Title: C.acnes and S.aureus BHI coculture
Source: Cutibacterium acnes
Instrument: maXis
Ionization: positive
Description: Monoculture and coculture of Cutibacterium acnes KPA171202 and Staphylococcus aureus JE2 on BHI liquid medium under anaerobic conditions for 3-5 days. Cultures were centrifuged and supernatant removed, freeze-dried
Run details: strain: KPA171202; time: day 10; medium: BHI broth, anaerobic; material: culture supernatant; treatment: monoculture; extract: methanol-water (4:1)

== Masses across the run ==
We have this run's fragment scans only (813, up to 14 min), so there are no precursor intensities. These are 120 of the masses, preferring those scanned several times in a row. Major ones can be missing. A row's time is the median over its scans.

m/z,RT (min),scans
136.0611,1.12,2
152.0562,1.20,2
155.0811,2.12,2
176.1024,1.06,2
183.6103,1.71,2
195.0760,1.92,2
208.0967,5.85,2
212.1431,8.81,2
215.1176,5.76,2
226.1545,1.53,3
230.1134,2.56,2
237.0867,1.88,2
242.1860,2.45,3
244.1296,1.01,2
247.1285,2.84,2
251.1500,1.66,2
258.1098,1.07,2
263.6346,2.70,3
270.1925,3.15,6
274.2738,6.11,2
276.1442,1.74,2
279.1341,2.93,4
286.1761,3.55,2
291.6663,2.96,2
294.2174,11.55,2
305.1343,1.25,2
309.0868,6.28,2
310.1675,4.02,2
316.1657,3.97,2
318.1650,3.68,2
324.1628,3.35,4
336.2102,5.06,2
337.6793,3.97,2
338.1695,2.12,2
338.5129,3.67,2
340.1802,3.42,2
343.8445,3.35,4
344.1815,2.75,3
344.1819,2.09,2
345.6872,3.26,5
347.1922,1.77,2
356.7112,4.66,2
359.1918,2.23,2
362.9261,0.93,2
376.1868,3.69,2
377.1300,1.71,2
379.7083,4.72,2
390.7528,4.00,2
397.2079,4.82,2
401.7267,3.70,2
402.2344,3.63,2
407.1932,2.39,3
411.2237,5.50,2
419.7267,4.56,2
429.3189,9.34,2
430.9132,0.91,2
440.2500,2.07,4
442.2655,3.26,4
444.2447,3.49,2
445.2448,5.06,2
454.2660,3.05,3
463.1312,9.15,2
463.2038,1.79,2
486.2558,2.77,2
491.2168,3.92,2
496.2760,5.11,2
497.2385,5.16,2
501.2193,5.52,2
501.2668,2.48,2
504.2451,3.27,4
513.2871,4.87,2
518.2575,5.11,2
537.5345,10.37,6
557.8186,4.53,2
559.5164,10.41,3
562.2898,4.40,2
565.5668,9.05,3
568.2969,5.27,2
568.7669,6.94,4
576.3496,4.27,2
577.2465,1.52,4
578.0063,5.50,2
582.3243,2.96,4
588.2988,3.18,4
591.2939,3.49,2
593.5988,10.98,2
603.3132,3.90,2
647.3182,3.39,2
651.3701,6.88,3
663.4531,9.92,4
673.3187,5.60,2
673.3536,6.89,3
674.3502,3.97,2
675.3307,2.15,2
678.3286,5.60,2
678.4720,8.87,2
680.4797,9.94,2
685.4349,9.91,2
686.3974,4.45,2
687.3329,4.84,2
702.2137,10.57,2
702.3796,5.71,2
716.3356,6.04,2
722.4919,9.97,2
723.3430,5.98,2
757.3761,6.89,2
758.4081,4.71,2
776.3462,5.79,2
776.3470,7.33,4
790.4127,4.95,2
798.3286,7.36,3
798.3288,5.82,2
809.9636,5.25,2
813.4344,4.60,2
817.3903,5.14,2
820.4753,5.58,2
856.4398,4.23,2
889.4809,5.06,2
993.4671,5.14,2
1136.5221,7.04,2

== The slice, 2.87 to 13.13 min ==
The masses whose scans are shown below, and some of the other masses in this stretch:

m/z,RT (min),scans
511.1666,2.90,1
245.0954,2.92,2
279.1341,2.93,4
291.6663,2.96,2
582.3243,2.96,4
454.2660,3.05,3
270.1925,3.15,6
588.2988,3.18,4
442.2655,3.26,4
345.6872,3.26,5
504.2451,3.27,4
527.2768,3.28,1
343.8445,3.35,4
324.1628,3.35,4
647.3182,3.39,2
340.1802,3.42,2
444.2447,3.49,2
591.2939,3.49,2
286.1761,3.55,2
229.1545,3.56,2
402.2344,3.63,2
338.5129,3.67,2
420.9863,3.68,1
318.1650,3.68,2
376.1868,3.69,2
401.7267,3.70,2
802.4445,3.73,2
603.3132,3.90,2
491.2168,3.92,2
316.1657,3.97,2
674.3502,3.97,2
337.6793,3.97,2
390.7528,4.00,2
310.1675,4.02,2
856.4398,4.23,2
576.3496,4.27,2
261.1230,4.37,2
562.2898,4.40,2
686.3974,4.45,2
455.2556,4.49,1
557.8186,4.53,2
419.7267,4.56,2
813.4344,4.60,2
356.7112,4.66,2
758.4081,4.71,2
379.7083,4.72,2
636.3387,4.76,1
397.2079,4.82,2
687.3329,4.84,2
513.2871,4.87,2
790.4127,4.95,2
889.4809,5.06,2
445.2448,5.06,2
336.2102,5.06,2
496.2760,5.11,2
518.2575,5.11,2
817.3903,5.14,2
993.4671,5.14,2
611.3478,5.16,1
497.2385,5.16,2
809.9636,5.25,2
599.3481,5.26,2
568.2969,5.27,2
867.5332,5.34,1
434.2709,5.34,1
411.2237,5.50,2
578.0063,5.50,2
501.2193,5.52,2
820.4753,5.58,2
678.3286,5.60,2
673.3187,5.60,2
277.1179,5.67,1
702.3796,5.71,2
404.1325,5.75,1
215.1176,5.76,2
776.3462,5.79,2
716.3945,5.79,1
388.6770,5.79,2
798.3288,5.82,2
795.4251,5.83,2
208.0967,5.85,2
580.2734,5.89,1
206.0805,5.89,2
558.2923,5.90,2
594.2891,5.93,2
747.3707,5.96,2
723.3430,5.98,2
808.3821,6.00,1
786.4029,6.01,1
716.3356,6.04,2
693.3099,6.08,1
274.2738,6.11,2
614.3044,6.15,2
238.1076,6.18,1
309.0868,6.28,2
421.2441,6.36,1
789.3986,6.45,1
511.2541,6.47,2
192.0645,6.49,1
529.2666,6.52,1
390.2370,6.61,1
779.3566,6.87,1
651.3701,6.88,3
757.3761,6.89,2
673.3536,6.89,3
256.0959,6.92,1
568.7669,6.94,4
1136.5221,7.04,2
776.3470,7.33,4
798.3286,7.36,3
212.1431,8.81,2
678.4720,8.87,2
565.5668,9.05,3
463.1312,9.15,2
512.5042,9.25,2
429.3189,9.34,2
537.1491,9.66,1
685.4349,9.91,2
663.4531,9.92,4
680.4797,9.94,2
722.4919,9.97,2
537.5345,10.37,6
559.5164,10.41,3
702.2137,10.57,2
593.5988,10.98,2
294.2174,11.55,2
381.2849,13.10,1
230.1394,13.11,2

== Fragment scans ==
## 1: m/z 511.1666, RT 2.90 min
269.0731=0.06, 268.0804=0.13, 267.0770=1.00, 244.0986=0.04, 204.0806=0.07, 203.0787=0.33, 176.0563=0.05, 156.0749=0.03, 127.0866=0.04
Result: Best ion formula, uncertain: C20H32N4NaO6S2+. Confidence 0.88. Class: Carboxylic acids and derivatives.
Annotated peaks:
  203.0787 C9H12N2NaO2+
  176.0563 C7H14NS2+

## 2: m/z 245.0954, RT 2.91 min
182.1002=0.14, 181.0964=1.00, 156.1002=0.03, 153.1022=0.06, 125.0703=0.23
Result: Tentatively Cyclo(L-Pro-OMet), C[S+]([O-])CCC1NC(=O)C2CCCN2C1=O or a related isomer (C10H16N2O3S, [M+H]+). Confidence 0.63. Class: Carboxylic acids and derivatives.
Annotated peaks:
  181.0964 C9H13N2O2+ (loss of CH4OS)
  153.1022 C8H13N2O+ (loss of C2H4O2S)
  125.0703 C6H9N2O+ (loss of C4H8O2S)

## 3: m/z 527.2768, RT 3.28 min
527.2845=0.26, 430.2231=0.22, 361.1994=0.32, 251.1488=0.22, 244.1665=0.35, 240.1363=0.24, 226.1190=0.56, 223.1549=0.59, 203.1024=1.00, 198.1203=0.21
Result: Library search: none. No formula scored well.

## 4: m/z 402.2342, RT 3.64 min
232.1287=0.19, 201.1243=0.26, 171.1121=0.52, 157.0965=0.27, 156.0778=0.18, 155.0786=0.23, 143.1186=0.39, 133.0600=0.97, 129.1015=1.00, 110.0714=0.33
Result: Best ion formula, uncertain: C17H32N5O6+. Confidence 0.79.
Annotated peaks:
  232.1287 C9H18N3O4+ (loss of C8H14N2O2)
  201.1243 C12H15N3+•
  171.1121 C8H15N2O2+
  157.0965 C7H13N2O2+
  155.0786 C5H9N5O+•
  133.0600 C4H9N2O3+
  129.1015 C6H13N2O+
  110.0714 C5H8N3+

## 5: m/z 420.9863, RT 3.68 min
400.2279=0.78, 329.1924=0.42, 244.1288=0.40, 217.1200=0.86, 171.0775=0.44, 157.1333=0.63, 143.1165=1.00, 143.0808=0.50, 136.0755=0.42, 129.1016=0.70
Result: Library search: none. No formula scored well. Fragments with one fitting formula: 157.1333 C8H17N2O+, 143.0808 C6H11N2O2+, 136.0755 C8H10NO+, 129.1016 C6H13N2O+.

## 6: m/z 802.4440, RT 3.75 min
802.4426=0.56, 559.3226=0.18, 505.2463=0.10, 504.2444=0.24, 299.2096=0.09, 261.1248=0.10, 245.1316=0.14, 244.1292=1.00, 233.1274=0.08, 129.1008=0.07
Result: Tentatively CC(NC(=O)C(N)CCCCN)C(=O)NC(C(=O)N1CCCC1C(=O)NC(Cc1ccc(O)cc1)C(=O)N1CCCC1C(=O)NC(CCC(N)=O)C(=O)O)C(C)C or a related isomer (C38H59N9O10, [M+H]+). Confidence 0.50. Class: Carboxylic acids and derivatives.
Annotated peaks:
  802.4426 C38H60N9O10+ (precursor)
  299.2096 C19H27N2O+
  233.1274 C13H17N2O2+
  129.1008 C6H13N2O+

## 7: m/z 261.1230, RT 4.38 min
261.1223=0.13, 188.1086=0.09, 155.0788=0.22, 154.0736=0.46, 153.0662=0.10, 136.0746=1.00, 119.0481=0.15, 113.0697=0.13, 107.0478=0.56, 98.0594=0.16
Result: Tentatively cyclo(tyrosyl-prolyl), O=C1NC(Cc2ccc(O)cc2)C(=O)N2CCCC12 or a related isomer (C14H16N2O3, [M+H]+). A better scan would help confirm this. Confidence 0.53.
Annotated peaks:
  261.1223 C14H17N2O3+ (precursor)
  154.0736 C7H10N2O2+•
  136.0746 C8H10NO+ (loss of C6H7NO2)
  119.0481 C8H7O+ (loss of C6H10N2O2)
  113.0697 C5H9N2O+ (loss of C9H8O2)
  107.0478 C7H7O+ (loss of C7H10N2O2)
  98.0594 C5H8NO+ (loss of C9H9NO2)

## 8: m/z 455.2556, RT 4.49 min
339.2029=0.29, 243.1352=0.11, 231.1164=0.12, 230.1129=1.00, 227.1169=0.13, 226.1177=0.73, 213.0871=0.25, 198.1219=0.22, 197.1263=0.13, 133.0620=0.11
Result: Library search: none. No formula scored well.

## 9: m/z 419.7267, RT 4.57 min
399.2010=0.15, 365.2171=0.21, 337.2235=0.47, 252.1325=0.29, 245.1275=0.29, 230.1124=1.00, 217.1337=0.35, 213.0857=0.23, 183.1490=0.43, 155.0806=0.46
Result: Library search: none. No formula scored well. Fragments with one fitting formula: 155.0806 C7H11N2O2+.

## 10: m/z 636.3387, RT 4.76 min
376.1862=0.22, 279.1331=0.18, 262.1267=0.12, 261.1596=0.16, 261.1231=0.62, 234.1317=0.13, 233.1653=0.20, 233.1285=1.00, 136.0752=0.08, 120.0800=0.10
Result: C34H46N5O7+; most likely C34H45N5O7 as [M+H]+. No structure assigned.

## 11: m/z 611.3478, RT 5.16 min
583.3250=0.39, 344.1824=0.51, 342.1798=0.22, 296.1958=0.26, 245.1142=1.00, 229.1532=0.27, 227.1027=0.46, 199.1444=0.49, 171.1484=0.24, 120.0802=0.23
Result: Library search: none. No formula scored well. Fragments with one fitting formula: 171.1484 C9H19N2O+, 120.0802 C8H10N+.

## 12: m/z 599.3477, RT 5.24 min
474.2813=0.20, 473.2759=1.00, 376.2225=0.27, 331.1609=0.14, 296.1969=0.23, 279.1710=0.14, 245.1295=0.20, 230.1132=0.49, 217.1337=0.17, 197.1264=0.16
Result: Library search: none. No formula scored well.

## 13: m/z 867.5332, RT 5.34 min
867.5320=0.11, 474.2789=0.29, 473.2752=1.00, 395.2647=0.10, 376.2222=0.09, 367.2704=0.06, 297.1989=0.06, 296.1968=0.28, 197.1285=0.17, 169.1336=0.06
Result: C45H71N8O9+; most likely C45H70N8O9 as [M+H]+. No structure assigned. Confidence 0.80.
Annotated peaks:
  867.5320 C45H71N8O9+ (precursor)
  197.1285 C10H17N2O2+
  169.1336 C9H17N2O+

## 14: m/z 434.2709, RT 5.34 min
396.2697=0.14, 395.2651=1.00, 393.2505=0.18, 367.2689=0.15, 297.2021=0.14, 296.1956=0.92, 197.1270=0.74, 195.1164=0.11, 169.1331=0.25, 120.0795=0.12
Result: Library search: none. No formula scored well. Fragments with one fitting formula: 169.1331 C9H17N2O+.

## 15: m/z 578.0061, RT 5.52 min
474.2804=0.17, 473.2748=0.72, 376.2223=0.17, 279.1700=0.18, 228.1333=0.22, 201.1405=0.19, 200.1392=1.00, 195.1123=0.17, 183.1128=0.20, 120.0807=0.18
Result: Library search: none. No formula scored well. Fragments with one fitting formula: 120.0807 C8H10N+.

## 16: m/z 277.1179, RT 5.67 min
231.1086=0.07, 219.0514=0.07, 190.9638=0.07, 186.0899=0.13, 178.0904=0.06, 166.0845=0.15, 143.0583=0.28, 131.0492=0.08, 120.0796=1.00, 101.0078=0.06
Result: Best ion formula, uncertain: C14H17N2O4+. Confidence 0.87. Class: Carboxylic acids and derivatives.
Possible structures for C14H18N2O5 [M+H-H2O]+ (probability):
  Glutamylphenylalanine, NC(CCC(=O)NC(Cc1ccccc1)C(=O)O)C(=O)O, p=0.26
  none of these, p=0.74
Annotated peaks:
  186.0899 C12H12NO+ (loss of C2H5NO3)
  166.0845 C9H12NO2+ (loss of C5H5NO2)
  131.0492 C9H7O+ (loss of C5H10N2O3)
  120.0796 C8H10N+ (loss of C6H7NO4)

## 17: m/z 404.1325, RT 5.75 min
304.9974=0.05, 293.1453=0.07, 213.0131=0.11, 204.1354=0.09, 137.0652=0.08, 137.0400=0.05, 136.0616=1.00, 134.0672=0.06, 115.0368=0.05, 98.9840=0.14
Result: Tentatively B-Factor, CCCCOP(=O)(O)OC1C(CO)OC(n2cnc3c(N)ncnc32)C1O or a related isomer (C14H22N5O7P, [M+H]+). Confidence 0.51. Class: Purine nucleotides.
Possible structures for C14H22N5O7P [M+H]+ (probability):
  B-Factor, CCCCOP(=O)(O)OC1C(CO)OC(n2cnc3c(N)ncnc32)C1O, p=0.24
  none of these, p=0.76
Annotated peaks:
  136.0616 C5H6N5+
  98.9840 H4O4P+

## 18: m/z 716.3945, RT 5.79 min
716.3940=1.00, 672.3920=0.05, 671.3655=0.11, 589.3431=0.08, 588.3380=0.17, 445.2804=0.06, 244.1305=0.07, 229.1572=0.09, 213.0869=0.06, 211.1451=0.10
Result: Best ion formula, uncertain: C33H55N7NaO9+. Another ion of the same compound would help confirm this. Confidence 0.84.
Annotated peaks:
  716.3940 C33H55N7NaO9+ (precursor)
  588.3380 C30H46N5O7+ (loss of C3H9N2NaO2)
  229.1572 C16H21O+

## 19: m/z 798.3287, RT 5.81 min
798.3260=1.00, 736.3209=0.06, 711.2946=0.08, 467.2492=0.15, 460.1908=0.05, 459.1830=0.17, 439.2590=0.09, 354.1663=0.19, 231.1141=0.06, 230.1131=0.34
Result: C35H49N7NaO13+; most likely C35H49N7O13 as [M+Na]+. No structure assigned. Another ion of the same compound would help confirm this. Confidence 0.81.

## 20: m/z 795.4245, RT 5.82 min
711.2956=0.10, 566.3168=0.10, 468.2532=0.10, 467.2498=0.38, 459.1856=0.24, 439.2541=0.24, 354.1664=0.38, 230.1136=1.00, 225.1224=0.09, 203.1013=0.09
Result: C36H59N8O12+; most likely C36H58N8O12 as [M+H]+. No structure assigned. Confidence 0.78.
Possible structures for C36H58N8O12 [M+H]+ (probability):
  CCC(C)C(NC(=O)C(CCC(=O)O)NC(=O)C(CC(C)C)NC(=O)C1CCC(=O)N1)C(=O)NC(C(=O)N1CCCC1C(=O)NC(CC(N)=O)C(=O)O)C(C)C (in silico), p=0.08
  CCC(C)C(NC(=O)C1CCC(=O)N1)C(=O)NC(CCC(=O)O)C(=O)NC(C(=O)NC(C(=O)N1CCCC1C(=O)NC(CC(N)=O)C(=O)O)C(C)C)C(C)CC (in silico), p=0.03
  none of these, p=0.89
Annotated peaks:
  354.1664 C17H20N7O2+
  230.1136 C10H12N7+
  225.1224 C11H17N2O3+
  203.1013 C8H15N2O4+

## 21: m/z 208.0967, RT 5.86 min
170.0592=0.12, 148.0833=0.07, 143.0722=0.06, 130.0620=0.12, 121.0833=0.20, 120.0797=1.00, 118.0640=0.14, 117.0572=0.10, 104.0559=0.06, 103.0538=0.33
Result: [M+H]+ of C11H13NO3, probably N-acetylphenylalanine, CC(=O)NC(Cc1ccccc1)C(=O)O. Confidence 0.85. Class: Carboxylic acids and derivatives.
Possible structures for C11H13NO3 [M+H]+ (probability):
  N-acetylphenylalanine, CC(=O)NC(Cc1ccccc1)C(=O)O, p=0.85
  none of these, p=0.15
Annotated peaks:
  120.0797 C8H10N+ phenylalanine immonium
  118.0640 C8H8N+ (loss of C3H6O3)
  103.0538 C8H7+ (loss of C3H7NO3)

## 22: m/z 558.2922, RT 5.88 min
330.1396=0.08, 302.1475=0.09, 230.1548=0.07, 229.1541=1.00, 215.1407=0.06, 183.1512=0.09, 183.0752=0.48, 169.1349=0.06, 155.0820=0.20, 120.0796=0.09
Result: C28H40N5O7+; most likely C28H39N5O7 as [M+H]+. No structure assigned. Confidence 0.74.
Annotated peaks:
  330.1396 C12H20N5O6+
  302.1475 C16H20N3O3+
  229.1541 C11H21N2O3+
  183.0752 C8H11N2O3+
  120.0796 C8H10N+

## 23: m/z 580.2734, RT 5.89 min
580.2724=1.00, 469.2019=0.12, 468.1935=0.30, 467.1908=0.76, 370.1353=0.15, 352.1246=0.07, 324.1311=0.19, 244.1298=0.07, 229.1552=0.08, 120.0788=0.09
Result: Comes out with scan 22, and together they fit one molecule, C28H39N5O7, as [M+H]+ there and [M+Na]+ here. The ion is then C28H39N5NaO7+.
Annotated peaks:
  580.2724 C28H39N5NaO7+ (precursor)
  469.2019 C22H30N4NaO6+ (loss of C6H9NO)
  324.1311 C16H19N3NaO3+
  244.1298 C13H19NNaO2+
  229.1552 C14H22NaO+

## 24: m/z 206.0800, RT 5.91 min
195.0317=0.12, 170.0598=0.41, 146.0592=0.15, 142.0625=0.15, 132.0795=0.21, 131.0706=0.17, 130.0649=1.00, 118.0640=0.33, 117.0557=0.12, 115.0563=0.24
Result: [M+H]+ of C11H11NO3, probably Indolelactic acid, O=C(O)C(O)Cc1c[nH]c2ccccc12. Confidence 0.87. Class: Indoles and derivatives.
Possible structures for C11H11NO3 [M+H]+ (probability):
  Indolelactic acid, O=C(O)C(O)Cc1c[nH]c2ccccc12, p=0.87
  none of these, p=0.13
Annotated peaks:
  170.0598 C11H8NO+ (loss of 2 H2O)
  146.0592 C9H8NO+ (loss of C2H4O2)
  132.0795 C9H10N+ (loss of C2H2O3)
  130.0649 C9H8N+ indolylmethyl (quinolinium)
  118.0640 C8H8N+ (loss of C3H4O3)

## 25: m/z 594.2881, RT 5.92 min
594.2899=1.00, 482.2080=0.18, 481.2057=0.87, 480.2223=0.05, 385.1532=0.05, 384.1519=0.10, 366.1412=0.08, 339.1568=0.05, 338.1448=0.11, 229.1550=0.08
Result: Best ion formula, uncertain: C29H41N5NaO7+. Confidence 0.75.
Annotated peaks:
  594.2899 C29H41N5NaO7+ (precursor)
  366.1412 C18H21N3NaO4+
  229.1550 C14H22NaO+

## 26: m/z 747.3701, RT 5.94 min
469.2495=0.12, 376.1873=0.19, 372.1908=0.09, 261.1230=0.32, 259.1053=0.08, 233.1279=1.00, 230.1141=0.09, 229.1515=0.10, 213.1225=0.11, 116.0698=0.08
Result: Best ion formula, uncertain: C39H51N6O9+. Confidence 0.57.
Annotated peaks:
  469.2495 C21H35N5O7+•
  372.1908 C20H26N3O4+
  261.1230 C14H17N2O3+
  233.1279 C13H17N2O2+
  213.1225 C10H17N2O3+
  116.0698 C5H10NO2+

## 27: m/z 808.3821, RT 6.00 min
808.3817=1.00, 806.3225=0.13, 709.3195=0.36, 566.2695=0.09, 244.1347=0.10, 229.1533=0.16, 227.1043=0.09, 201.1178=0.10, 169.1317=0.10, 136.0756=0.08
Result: Best ion formula, uncertain: C38H55N7NaO11+. Another ion of the same compound would help confirm this. Confidence 0.71.
Annotated peaks:
  808.3817 C38H55N7NaO11+ (precursor)
  229.1533 C11H21N2O3+
  227.1043 C13H13N3O+•
  136.0756 C8H10NO+

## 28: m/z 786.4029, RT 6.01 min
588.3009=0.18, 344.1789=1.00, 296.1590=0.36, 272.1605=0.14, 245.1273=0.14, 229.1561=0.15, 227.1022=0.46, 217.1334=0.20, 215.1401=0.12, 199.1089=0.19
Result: C38H56N7O11+; most likely C38H55N7O11 as [M+H]+. No structure assigned. A better scan would help confirm this. Confidence 0.75.
Annotated peaks:
  588.3009 C29H42N5O8+ (loss of C9H14N2O3)
  296.1590 C14H22N3O4+
  272.1605 C13H18N7+
  245.1273 C14H17N2O2+
  229.1561 C14H19N3+•
  217.1334 C13H17N2O+
  215.1401 C13H17N3+•
  199.1089 C12H13N3+•

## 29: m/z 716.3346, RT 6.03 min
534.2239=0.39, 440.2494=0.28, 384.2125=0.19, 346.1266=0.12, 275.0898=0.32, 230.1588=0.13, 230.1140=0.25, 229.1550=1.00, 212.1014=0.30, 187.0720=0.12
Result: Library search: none. Ranked ion formulas (unconfirmed): C34H51N3NaO12+, score 0.38.

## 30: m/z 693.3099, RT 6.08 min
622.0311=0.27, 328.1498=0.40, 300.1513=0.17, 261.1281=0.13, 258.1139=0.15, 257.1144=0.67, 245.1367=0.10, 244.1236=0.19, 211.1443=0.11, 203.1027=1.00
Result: Best ion formula, uncertain: C31H45N6O12+. A better scan would help confirm this. Confidence 0.71.
Annotated peaks:
  328.1498 C14H22N3O6+
  258.1139 C18H14N2+•
  245.1367 C12H21O5+
  244.1236 C5H18N5O6+

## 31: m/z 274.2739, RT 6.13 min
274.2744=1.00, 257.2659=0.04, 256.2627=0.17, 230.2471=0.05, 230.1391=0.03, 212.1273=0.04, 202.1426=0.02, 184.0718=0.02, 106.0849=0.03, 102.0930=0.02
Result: Ion formula C16H36NO2+; adduct and structure open. A better scan would help confirm this. Confidence 0.97.
Possible structures (probability):
  Palmitic acid, CCCCCCCCCCCCCCCC(=O)O as [M+NH4]+, p=0.23
  Lauryldiethanolamine, CCCCCCCCCCCCN(CCO)CCO as [M+H]+, p=0.05
  none of these, p=0.72
Annotated peaks:
  274.2744 C16H36NO2+ (precursor)
  256.2627 C16H34NO+ (loss of H2O)
  230.2471 C14H32NO+ (loss of C2H4O)
  106.0849 C4H12NO2+ (loss of C12H24)

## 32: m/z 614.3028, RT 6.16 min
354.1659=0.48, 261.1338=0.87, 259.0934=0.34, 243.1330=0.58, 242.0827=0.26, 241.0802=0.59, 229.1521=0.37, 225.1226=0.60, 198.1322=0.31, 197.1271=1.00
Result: Best ion formula, uncertain: C27H44N5O11+. A better scan would help confirm this. Confidence 0.88.
Annotated peaks:
  261.1338 C13H17N4O2+
  259.0934 C13H13N3O3+•
  243.1330 C11H19N2O4+
  241.0802 C10H13N2O5+
  225.1226 C11H17N2O3+
  197.1271 C10H17N2O2+

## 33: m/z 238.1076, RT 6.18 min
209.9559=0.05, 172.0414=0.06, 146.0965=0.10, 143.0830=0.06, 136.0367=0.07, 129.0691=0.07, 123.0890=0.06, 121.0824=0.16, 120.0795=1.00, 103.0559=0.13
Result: [M+H]+ of C12H15NO4; best candidate, uncertain: N-lactoyl-phenylalanine, CC(O)C(=O)NC(Cc1ccccc1)C(=O)O. Confidence 0.51. Class: Carboxylic acids and derivatives. A better scan would help confirm this.
Possible structures for C12H15NO4 [M+H]+ (probability):
  N-lactoyl-phenylalanine, CC(O)C(=O)NC(Cc1ccccc1)C(=O)O, p=0.51
  none of these, p=0.49
Annotated peaks:
  146.0965 C10H12N+ (loss of C2H4O4)
  129.0691 C10H9+ (loss of C2H7NO4)
  120.0795 C8H10N+ (loss of C4H6O4)

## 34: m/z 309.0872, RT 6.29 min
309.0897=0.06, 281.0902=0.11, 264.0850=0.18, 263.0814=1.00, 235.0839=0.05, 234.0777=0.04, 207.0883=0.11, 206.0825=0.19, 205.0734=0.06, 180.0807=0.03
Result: [M+H]+ of C17H12N2O4, probably Flazin, O=C(O)c1cc2c([nH]c3ccccc32)c(-c2ccc(CO)o2)n1. Confidence 0.81. Class: Harmala alkaloids.
Possible structures for C17H12N2O4 [M+H]+ (probability):
  Flazin, O=C(O)c1cc2c([nH]c3ccccc32)c(-c2ccc(CO)o2)n1, p=0.81
  none of these, p=0.19
Annotated peaks:
  281.0902 C16H13N2O3+ (loss of CO)
  263.0814 C16H11N2O2+ (loss of CH2O2)
  206.0825 C14H10N2+•

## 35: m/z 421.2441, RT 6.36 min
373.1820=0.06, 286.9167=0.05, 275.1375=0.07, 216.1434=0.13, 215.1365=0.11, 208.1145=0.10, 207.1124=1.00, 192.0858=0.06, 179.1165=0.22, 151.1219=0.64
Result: C21H33N4O5+; most likely C21H32N4O5 as [M+H]+. No structure assigned. Confidence 0.80. Class: Carboxylic acids and derivatives.
Annotated peaks:
  275.1375 C15H19N2O3+ (loss of C6H14N2O2)
  207.1124 C11H15N2O2+
  192.0858 C7H14NO5+
  179.1165 C10H15N2O+
  151.1219 C9H15N2+

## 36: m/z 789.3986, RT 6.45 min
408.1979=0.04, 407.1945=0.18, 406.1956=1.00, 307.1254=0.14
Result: Best ion formula, uncertain: C36H58N6NaO12+. Confidence 0.51.

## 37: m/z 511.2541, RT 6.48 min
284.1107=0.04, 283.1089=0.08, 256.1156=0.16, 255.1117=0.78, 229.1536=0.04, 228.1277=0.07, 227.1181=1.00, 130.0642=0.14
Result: C27H35N4O6+; most likely C27H34N4O6 as [M+H]+. No structure assigned.

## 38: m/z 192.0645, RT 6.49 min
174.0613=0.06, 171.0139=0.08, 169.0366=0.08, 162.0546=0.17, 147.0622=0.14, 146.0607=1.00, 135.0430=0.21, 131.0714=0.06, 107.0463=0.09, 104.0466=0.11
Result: Ion formula C10H10NO3+; adduct and structure open. A better scan would help confirm this.

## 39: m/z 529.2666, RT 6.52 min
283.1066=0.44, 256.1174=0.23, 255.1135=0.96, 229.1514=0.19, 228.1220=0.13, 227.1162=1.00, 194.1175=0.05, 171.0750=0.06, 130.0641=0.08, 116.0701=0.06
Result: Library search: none. No formula scored well. Fragments with one fitting formula: 171.0750 C7H11N2O3+, 130.0641 C9H8N+, 116.0701 C5H10NO2+.

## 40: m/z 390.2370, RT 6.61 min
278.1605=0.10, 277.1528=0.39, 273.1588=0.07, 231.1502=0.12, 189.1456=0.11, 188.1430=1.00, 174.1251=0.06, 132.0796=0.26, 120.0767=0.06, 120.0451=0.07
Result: Best ion formula, uncertain: C21H32N3O4+. Confidence 0.78.
Annotated peaks:
  278.1605 C15H22N2O3+•
  277.1528 C15H21N2O3+ (loss of C6H11NO)
  273.1588 C16H21N2O2+ (loss of C5H11NO2)
  188.1430 C13H18N+
  132.0796 C9H10N+
  120.0767 C3H10N3O2+

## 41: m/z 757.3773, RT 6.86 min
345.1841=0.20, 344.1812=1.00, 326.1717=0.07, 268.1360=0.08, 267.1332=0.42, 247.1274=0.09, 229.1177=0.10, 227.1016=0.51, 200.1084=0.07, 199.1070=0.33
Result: Best ion formula, uncertain: C37H53N6O11+. Confidence 0.78.
Annotated peaks:
  247.1274 C10H19N2O5+
  227.1016 C10H15N2O4+
  199.1070 C9H15N2O3+

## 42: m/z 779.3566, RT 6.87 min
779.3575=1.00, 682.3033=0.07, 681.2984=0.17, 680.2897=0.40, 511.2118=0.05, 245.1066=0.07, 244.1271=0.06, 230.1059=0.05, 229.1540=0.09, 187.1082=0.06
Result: Best ion formula, uncertain: C37H52N6NaO11+. Another ion of the same compound would help confirm this. Confidence 0.77.
Annotated peaks:
  779.3575 C37H52N6NaO11+ (precursor)
  245.1066 C17H13N2+
  229.1540 C11H21N2O3+
  187.1082 C11H16NaO+

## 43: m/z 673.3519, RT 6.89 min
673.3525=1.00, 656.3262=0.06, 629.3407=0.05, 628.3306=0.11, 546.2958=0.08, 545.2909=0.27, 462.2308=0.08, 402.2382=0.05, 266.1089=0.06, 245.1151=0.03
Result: C31H50N6NaO9+; most likely C31H50N6O9 as [M+Na]+. No structure assigned. Confidence 0.74.
Annotated peaks:
  673.3525 C31H50N6NaO9+ (precursor)
  656.3262 C31H47N5NaO9+ (loss of NH3)
  628.3306 C30H47N5NaO8+ (loss of CH3NO)

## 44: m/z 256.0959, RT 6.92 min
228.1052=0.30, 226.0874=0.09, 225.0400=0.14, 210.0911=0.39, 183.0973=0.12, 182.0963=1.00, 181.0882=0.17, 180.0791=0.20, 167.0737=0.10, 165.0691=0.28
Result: Best ion formula, uncertain: C15H14NO3+. A better scan would help confirm this. Confidence 0.88.
Possible structures for C15H13NO3 [M+H]+ (probability):
  O=Cc1ccc2n1C(Cc1ccccc1)C(=O)OC2, p=0.25
  none of these, p=0.75
Annotated peaks:
  210.0911 C14H12NO+ (loss of CH2O2)
  182.0963 C13H12N+ (loss of C2H2O3)
  181.0882 C13H11N+•
  180.0791 C13H10N+ (loss of C2H4O3)
  165.0691 C13H9+ (loss of C2H5NO3)

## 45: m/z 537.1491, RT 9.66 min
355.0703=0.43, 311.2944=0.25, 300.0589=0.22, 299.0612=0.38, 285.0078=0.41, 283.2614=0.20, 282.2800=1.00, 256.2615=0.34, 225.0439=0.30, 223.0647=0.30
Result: Reads as siloxane background ion. Confidence 0.95.

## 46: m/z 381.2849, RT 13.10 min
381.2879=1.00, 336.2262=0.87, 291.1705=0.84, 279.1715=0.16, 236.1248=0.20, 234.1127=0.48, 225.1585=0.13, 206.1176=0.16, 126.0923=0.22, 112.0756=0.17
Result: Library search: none. No formula scored well. Neutral losses: C2H7N to 336.2262. Fragments with one fitting formula: 112.0756 C6H10NO+.

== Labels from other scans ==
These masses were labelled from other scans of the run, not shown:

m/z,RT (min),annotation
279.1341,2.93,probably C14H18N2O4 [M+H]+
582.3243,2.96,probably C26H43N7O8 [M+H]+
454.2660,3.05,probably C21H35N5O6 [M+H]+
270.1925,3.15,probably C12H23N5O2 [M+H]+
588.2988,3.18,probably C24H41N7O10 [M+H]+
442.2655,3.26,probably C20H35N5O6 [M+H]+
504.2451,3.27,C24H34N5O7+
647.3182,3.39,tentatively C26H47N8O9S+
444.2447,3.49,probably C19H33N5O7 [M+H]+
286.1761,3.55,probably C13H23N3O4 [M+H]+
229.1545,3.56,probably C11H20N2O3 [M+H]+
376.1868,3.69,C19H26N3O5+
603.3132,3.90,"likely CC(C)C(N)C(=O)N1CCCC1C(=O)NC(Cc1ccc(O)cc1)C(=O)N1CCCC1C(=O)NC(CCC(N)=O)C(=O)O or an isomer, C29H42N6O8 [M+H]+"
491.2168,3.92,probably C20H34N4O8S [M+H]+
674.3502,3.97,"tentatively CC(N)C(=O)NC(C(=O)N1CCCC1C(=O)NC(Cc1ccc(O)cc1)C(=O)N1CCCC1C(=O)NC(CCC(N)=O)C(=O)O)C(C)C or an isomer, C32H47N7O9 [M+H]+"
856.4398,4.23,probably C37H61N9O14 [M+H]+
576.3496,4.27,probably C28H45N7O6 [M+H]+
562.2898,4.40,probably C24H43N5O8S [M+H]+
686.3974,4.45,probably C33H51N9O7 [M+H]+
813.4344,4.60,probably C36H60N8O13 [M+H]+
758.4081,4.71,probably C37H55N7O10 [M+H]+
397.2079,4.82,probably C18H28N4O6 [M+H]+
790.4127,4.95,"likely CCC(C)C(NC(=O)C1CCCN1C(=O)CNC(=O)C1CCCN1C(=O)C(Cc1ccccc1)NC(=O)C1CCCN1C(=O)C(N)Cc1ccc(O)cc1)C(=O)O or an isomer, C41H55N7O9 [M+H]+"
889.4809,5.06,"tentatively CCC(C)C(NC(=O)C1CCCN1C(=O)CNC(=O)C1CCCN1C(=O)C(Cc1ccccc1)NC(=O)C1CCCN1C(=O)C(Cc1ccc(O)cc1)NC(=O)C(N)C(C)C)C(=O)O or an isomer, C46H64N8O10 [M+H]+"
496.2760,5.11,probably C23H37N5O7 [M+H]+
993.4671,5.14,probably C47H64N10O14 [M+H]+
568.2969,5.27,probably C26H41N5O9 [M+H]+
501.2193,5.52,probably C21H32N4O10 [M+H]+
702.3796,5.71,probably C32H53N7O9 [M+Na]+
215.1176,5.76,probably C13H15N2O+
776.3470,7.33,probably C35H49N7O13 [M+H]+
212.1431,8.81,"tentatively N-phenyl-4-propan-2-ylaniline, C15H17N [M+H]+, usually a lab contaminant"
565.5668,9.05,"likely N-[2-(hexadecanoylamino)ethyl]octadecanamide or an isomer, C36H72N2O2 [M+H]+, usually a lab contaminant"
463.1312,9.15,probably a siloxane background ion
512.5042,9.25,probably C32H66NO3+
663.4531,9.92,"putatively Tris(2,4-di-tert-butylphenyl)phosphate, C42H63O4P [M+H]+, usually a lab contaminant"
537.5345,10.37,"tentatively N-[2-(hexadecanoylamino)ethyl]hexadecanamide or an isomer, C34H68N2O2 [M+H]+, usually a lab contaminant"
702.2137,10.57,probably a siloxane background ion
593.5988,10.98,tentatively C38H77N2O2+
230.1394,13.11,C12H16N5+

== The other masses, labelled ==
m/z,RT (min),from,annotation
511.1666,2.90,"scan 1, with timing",probably [2M+Na]+ of the molecule that gives 245.0954 (tentatively Cyclo(L-Pro-OMet) or an isomer)
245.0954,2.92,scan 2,"tentatively Cyclo(L-Pro-OMet) or an isomer, C10H16N2O3S [M+H]+"
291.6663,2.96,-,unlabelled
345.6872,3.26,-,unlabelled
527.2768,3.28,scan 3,unlabelled
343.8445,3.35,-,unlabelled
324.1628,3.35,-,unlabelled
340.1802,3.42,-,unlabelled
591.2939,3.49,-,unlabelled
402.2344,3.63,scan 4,tentatively C17H32N5O6+
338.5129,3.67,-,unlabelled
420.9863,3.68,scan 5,unlabelled
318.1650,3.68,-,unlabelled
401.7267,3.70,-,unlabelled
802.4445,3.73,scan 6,"tentatively CC(NC(=O)C(N)CCCCN)C(=O)NC(C(=O)N1CCCC1C(=O)NC(Cc1ccc(O)cc1)C(=O)N1CCCC1C(=O)NC(CCC(N)=O)C(=O)O)C(C)C or an isomer, C38H59N9O10 [M+H]+"
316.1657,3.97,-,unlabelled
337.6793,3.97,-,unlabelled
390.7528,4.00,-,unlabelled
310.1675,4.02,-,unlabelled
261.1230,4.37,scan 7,"tentatively cyclo(tyrosyl-prolyl) or an isomer, C14H16N2O3 [M+H]+"
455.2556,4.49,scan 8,unlabelled
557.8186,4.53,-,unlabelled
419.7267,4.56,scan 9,unlabelled
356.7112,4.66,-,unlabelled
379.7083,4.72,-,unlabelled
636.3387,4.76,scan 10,probably C34H45N5O7 [M+H]+
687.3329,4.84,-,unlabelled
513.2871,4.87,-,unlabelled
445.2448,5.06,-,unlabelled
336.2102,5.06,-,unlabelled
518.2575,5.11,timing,probably [M+Na]+ of the molecule that gives 496.2760 (C23H37N5O7)
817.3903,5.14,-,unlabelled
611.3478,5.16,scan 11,unlabelled
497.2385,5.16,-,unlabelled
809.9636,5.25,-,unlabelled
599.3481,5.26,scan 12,unlabelled
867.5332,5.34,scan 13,probably C45H70N8O9 [M+H]+
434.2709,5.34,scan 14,unlabelled
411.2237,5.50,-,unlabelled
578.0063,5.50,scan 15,unlabelled
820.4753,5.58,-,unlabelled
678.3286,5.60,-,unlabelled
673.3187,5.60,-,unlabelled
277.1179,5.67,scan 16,tentatively C14H17N2O4+
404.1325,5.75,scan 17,"tentatively B-Factor or an isomer, C14H22N5O7P [M+H]+"
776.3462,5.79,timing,probably [M+H]+ of the molecule that gives 798.3288 (C35H49N7O13)
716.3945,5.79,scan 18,tentatively C33H55N7NaO9+
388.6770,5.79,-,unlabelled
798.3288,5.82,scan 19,probably C35H49N7O13 [M+Na]+
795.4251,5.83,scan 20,probably C36H58N8O12 [M+H]+
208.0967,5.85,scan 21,"likely N-acetylphenylalanine, C11H13NO3 [M+H]+"
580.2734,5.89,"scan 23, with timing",probably [M+Na]+ of the molecule that gives 558.2923 (C28H39N5O7)
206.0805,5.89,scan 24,"likely Indolelactic acid, C11H11NO3 [M+H]+"
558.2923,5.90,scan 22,probably C28H39N5O7 [M+H]+
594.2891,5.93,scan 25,tentatively C29H41N5NaO7+
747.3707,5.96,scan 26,tentatively C39H51N6O9+
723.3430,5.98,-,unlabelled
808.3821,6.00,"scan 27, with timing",probably [M+Na]+ of the molecule that gives 786.4029 (C38H55N7O11)
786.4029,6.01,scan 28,probably C38H55N7O11 [M+H]+
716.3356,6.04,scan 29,unlabelled
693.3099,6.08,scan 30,tentatively C31H45N6O12+
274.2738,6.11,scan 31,probably C16H36NO2+
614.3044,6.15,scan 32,tentatively C27H44N5O11+
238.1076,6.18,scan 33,"tentatively N-lactoyl-phenylalanine, C12H15NO4 [M+H]+"
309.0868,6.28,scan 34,"likely Flazin, C17H12N2O4 [M+H]+"
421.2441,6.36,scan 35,probably C21H32N4O5 [M+H]+
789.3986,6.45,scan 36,tentatively C36H58N6NaO12+
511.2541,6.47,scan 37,probably C27H34N4O6 [M+H]+
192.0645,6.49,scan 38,probably C10H10NO3+
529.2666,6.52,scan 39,unlabelled
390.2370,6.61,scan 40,tentatively C21H32N3O4+
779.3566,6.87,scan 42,tentatively C37H52N6NaO11+
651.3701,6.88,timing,probably [M+H]+ of the molecule that gives 673.3536 (C31H50N6O9)
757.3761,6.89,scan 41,tentatively C37H53N6O11+
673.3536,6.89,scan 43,probably C31H50N6O9 [M+Na]+
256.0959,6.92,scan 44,tentatively C15H14NO3+
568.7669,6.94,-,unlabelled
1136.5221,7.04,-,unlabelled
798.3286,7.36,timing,probably [M+Na]+ of the molecule that gives 776.3470 (C35H49N7O13)
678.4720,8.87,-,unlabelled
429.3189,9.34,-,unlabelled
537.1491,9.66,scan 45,probably a siloxane background ion
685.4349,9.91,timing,"probably [M+Na]+ of the molecule that gives 663.4531 (putatively Tris(2,4-di-tert-butylphenyl)phosphate), usually a lab contaminant"
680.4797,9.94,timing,"probably [M+NH4]+ of the molecule that gives 663.4531 (putatively Tris(2,4-di-tert-butylphenyl)phosphate), usually a lab contaminant"
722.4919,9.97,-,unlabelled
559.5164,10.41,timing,"probably [M+Na]+ of the molecule that gives 537.5345 (tentatively N-[2-(hexadecanoylamino)ethyl]hexadecanamide or an isomer), usually a lab contaminant"
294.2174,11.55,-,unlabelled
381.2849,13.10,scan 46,unlabelled

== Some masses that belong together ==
- At 2.92 min, 2 masses probably come from one molecule, tentatively Cyclo(L-Pro-OMet) or an isomer (C10H16N2O3S): 245.0954 [M+H]+ and 511.1666 [2M+Na]+.
- At 5.11 min, 2 masses probably come from one molecule, C23H37N5O7: 496.2760 [M+H]+ and 518.2575 [M+Na]+.
- At 5.82 min, 2 masses probably come from one molecule, C35H49N7O13: 798.3288 [M+Na]+ and 776.3462 [M+H]+.
- At 5.90 min, 2 masses probably come from one molecule, C28H39N5O7: 558.2923 [M+H]+ and 580.2734 [M+Na]+.
- At 6.01 min, 2 masses probably come from one molecule, C38H55N7O11: 786.4029 [M+H]+ and 808.3821 [M+Na]+.
- At 6.89 min, 2 masses probably come from one molecule, C31H50N6O9: 673.3536 [M+Na]+ and 651.3701 [M+H]+.
- At 7.33 min, 2 masses probably come from one molecule, C35H49N7O13: 776.3470 [M+H]+ and 798.3286 [M+Na]+.
- At 9.92 min, 3 masses probably come from one molecule, putatively Tris(2,4-di-tert-butylphenyl)phosphate (C42H63O4P), usually a lab contaminant: 663.4531 [M+H]+, 685.4349 [M+Na]+ and 680.4797 [M+NH4]+.
- At 10.37 min, 2 masses probably come from one molecule, tentatively N-[2-(hexadecanoylamino)ethyl]hexadecanamide or an isomer (C34H68N2O2), usually a lab contaminant: 537.5345 [M+H]+ and 559.5164 [M+Na]+.